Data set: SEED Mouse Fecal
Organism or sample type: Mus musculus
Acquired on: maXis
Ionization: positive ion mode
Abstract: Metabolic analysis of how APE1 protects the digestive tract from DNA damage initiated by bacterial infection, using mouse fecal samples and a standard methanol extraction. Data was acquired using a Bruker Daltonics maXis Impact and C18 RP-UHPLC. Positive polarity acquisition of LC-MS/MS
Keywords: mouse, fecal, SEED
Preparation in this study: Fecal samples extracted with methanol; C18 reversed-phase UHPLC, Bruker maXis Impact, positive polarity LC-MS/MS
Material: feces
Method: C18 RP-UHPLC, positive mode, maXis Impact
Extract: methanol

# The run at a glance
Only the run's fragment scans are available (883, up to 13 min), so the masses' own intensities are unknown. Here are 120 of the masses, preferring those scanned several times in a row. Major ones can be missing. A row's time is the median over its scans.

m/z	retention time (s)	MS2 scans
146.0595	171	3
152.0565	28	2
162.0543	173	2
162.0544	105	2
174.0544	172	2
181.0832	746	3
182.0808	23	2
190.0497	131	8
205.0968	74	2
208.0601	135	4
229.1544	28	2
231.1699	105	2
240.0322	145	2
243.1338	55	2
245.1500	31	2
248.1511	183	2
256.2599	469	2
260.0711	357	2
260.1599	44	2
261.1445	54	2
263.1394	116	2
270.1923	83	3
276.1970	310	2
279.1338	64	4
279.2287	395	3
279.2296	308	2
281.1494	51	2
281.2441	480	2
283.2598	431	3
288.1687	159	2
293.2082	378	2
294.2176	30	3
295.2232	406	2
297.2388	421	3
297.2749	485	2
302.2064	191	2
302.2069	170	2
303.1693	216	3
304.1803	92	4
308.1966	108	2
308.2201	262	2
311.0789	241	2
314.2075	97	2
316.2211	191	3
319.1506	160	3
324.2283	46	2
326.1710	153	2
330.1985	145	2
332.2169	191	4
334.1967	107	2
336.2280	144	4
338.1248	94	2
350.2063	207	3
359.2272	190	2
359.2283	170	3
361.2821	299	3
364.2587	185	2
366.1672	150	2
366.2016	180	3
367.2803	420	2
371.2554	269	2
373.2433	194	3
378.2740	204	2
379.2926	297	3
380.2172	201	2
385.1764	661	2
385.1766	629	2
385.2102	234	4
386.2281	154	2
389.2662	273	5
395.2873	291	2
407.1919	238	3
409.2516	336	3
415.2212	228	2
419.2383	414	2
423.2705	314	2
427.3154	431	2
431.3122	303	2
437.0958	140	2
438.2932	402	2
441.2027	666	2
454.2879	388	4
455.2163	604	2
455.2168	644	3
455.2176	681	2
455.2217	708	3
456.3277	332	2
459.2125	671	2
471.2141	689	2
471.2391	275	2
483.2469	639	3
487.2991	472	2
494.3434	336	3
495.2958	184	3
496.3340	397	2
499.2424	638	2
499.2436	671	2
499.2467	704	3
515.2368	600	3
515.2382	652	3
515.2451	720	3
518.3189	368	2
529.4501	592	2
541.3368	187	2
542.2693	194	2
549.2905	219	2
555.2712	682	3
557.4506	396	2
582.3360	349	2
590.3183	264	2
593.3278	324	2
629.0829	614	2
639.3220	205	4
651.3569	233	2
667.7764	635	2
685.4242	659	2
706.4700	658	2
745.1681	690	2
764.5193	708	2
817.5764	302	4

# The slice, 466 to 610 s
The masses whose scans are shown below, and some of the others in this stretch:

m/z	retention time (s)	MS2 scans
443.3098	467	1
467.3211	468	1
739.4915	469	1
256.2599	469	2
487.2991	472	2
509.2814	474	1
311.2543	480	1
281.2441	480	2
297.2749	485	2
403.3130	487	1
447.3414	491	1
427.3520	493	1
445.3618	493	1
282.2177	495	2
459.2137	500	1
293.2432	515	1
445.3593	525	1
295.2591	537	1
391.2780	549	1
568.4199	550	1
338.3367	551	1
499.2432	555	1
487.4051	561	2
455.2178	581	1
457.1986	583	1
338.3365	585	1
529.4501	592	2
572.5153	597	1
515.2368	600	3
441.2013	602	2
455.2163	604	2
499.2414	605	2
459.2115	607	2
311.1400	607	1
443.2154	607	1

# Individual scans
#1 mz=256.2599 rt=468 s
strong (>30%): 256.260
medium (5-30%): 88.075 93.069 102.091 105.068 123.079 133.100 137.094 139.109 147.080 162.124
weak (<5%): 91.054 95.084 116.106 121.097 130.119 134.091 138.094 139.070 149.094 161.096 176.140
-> Composition C16H34NO+; not identified further. A better scan would help confirm this.

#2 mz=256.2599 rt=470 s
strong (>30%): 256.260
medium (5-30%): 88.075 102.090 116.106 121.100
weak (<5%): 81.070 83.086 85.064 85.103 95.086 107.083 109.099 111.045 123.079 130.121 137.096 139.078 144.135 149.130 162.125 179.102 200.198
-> Ion C16H34NO+, likely [M+H]+ of C16H33NO; structure open. (p = 0.94).
Ranked candidates for C16H33NO [M+H]+:
  Palmitamide, CCCCCCCCCCCCCCCC(N)=O, p=35%
  something else, p=65%
Peak formulas, by exact mass:
  81.070: C6H9+
  83.086: C6H11+
  85.064: C5H9O+
  88.075: C4H10NO+
  95.086: C7H11+
  102.090: C5H12NO+
  107.083: C8H11+
  109.099: C8H13+
  116.106: C6H14NO+
  121.100: C9H13+
  130.121: C7H16NO+
  200.198: C12H26NO+ (C4H8 lost)
  256.260: precursor

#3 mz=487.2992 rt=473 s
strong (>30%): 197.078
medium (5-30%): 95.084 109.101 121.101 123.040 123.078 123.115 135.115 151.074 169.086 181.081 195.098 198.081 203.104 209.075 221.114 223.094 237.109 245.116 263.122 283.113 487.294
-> Ion formula probably C29H43O6+. (p = 0.75).
Peak formulas, by exact mass:
  95.084: C7H11+
  109.101: C8H13+
  121.101: C9H13+
  123.115: C9H15+
  135.115: C10H15+
  151.074: C9H11O2+
  169.086: C9H13O3+
  197.078: C10H13O4+
  203.104: C13H15O2+
  221.114: C13H17O3+
  223.094: C12H15O4+
  237.109: C13H17O4+
  245.116: C15H17O3+
  283.113: C14H19O6+

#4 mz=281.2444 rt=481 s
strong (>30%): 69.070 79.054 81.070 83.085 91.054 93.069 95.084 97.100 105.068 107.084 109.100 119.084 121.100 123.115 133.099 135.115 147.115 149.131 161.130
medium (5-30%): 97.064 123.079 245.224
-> Composition C18H33O2+; not identified further. A better scan would help confirm this. (p = 0.91).
Peak formulas, by exact mass:
  69.070: C5H9+
  79.054: C6H7+
  81.070: C6H9+
  83.085: C6H11+
  91.054: C7H7+
  93.069: C7H9+
  95.084: C7H11+
  97.064: C6H9O+
  97.100: C7H13+
  105.068: C8H9+
  107.084: C8H11+
  109.100: C8H13+
  119.084: C9H11+
  121.100: C9H13+
  123.079: C8H11O+
  123.115: C9H15+
  133.099: C10H13+
  135.115: C10H15+
  147.115: C11H15+
  149.131: C11H17+
  245.224: C18H29+ (2 H2O lost)

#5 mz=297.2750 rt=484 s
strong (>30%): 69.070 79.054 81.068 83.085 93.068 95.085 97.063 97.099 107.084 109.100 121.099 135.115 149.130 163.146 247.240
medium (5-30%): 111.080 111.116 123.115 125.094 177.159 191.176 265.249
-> Ion C19H37O2+, likely [M+H]+ of C19H36O2; structure open. (p = 0.83).
Peak formulas, by exact mass:
  69.070: C5H9+
  79.054: C6H7+
  81.068: C6H9+
  83.085: C6H11+
  93.068: C7H9+
  95.085: C7H11+
  97.063: C6H9O+
  97.099: C7H13+
  107.084: C8H11+
  109.100: C8H13+
  111.080: C7H11O+
  111.116: C8H15+
  121.099: C9H13+
  123.115: C9H15+
  125.094: C8H13O+
  135.115: C10H15+
  149.130: C11H17+
  163.146: C12H19+
  247.240: C18H31+
  265.249: C18H33O+ (CH4O lost)

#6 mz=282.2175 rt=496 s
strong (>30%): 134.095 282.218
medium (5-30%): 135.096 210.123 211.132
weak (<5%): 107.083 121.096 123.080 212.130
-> [M+H]+ of C20H27N; best candidate, uncertain: N-phenyl-4-(2,4,4-trimethylpentan-2-yl)aniline, CC(C)(C)CC(C)(C)c1ccc(Nc2ccccc2)cc1. (p = 0.57). Likely class: Benzene and substituted derivatives.
Ranked candidates for C20H27N [M+H]+:
  N-phenyl-4-(2,4,4-trimethylpentan-2-yl)aniline, CC(C)(C)CC(C)(C)c1ccc(Nc2ccccc2)cc1, p=57%
  DBDPA, CC(C)(C)c1ccc(Nc2ccc(C(C)(C)C)cc2)cc1, p=10%
  4-(2-methylheptan-2-yl)-N-phenylaniline, CCCCCC(C)(C)c1ccc(Nc2ccccc2)cc1, p=6%
  something else, p=27%
Peak formulas, by exact mass:
  134.095: C9H12N+
  282.218: precursor

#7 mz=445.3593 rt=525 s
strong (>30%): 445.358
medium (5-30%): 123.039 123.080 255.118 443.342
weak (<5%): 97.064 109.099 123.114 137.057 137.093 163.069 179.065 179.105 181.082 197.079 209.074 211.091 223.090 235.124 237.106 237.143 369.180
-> No confident formula. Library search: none.

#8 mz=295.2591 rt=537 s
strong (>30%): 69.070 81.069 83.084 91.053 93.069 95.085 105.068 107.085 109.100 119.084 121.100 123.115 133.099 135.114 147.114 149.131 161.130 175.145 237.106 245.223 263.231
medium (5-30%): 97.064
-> Probably FA 18:2 methyl ester, C19H34O2, as [M+H]+. (p = 0.78).
Peak formulas, by exact mass:
  69.070: C5H9+
  81.069: C6H9+
  83.084: C6H11+
  91.053: C7H7+
  93.069: C7H9+
  95.085: C7H11+
  97.064: C6H9O+
  105.068: C8H9+
  107.085: C8H11+
  109.100: C8H13+
  119.084: C9H11+
  121.100: C9H13+
  123.115: C9H15+
  133.099: C10H13+
  149.131: C11H17+
  161.130: C12H17+
  245.223: C18H29+

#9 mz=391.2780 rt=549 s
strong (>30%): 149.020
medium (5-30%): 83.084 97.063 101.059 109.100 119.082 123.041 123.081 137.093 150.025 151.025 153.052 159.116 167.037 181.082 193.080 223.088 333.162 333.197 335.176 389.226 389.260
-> Ion formula probably C24H39O4+. A better scan would help confirm this. Some main peaks are unassigned, so the spectrum may be mixed.

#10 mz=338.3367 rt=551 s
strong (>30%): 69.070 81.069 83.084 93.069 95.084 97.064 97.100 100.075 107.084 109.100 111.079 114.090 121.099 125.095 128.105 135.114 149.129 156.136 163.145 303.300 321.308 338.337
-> Ion formula probably C22H44NO+. (p = 0.80).
Peak formulas, by exact mass:
  69.070: C5H9+
  81.069: C6H9+
  83.084: C6H11+
  93.069: C7H9+
  95.084: C7H11+
  97.064: C6H9O+
  97.100: C7H13+
  100.075: C5H10NO+
  107.084: C8H11+
  109.100: C8H13+
  111.079: C7H11O+
  114.090: C6H12NO+
  121.099: C9H13+
  125.095: C8H13O+
  128.105: C7H14NO+
  156.136: C9H18NO+
  303.300: C22H39+ (H2O + NH3 lost)
  338.337: precursor

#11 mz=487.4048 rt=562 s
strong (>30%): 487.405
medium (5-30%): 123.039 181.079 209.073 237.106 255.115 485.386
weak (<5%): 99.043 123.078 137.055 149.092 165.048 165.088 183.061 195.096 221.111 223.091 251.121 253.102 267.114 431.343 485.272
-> Losses from the precursor: C4H8 to 431.343. No confident formula. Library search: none.

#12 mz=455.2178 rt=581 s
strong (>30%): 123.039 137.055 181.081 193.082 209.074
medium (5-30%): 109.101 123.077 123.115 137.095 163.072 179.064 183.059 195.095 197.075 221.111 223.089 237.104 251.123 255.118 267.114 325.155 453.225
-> Ion formula probably C21H36NaO9+. A better scan would help confirm this. Some main peaks are unassigned, so the spectrum may be mixed.

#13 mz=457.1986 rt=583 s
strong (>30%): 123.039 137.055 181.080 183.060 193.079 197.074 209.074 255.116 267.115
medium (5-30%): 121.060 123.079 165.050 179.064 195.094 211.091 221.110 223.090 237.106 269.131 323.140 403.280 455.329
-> No confident formula. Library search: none.

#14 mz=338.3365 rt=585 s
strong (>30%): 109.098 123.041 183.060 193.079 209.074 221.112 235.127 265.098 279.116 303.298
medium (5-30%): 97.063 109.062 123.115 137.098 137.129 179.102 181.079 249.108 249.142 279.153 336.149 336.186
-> Losses from the precursor: H2O + NH3 to 303.298. No confident formula. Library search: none.

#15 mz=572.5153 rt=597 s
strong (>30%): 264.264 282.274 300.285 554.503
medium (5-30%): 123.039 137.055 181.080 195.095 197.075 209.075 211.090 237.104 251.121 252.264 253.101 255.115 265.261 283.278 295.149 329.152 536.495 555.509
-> Losses from the precursor: H2O to 554.503, 2 H2O to 536.495. No confident formula. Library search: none.

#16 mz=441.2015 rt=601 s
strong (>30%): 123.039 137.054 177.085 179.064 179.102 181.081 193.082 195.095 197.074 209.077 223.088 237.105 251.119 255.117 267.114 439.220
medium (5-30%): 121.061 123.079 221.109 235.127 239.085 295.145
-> Losses from the precursor: C6H10O4 to 295.145. Tentative formulas, best first: C24H29N2O6+, score 0.14. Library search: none.

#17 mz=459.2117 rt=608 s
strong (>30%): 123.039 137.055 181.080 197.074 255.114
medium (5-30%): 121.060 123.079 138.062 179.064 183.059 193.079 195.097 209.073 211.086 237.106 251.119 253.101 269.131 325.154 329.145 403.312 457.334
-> Tentative formulas, best first: C24H31N2O7+, score 0.09. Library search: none.

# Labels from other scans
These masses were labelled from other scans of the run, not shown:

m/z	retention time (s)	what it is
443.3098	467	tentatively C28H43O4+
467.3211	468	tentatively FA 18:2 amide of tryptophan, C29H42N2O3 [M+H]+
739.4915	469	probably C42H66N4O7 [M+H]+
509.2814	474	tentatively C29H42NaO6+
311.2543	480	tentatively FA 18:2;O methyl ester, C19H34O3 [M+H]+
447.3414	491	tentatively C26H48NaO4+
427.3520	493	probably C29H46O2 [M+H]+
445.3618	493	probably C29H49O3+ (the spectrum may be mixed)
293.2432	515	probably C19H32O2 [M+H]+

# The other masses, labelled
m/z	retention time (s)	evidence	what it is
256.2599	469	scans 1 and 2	probably C16H33NO [M+H]+
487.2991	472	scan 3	tentatively C29H43O6+
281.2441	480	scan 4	probably C18H33O2+
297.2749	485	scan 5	probably C19H36O2 [M+H]+
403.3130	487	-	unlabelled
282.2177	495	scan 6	tentatively N-phenyl-4-(2,4,4-trimethylpentan-2-yl)aniline, C20H27N [M+H]+, usually a lab contaminant
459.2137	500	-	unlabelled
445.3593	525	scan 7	unlabelled
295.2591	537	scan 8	likely FA 18:2 methyl ester, C19H34O2 [M+H]+
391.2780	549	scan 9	tentatively C24H39O4+ (the spectrum may be mixed)
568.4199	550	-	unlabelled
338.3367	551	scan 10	tentatively C22H44NO+
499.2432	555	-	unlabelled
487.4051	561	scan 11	unlabelled
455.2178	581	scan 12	tentatively C21H36NaO9+ (the spectrum may be mixed)
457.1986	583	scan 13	unlabelled
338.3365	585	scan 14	unlabelled
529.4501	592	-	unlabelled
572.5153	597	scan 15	unlabelled
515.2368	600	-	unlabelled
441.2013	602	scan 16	unlabelled
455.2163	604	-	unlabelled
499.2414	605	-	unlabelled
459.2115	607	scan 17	unlabelled
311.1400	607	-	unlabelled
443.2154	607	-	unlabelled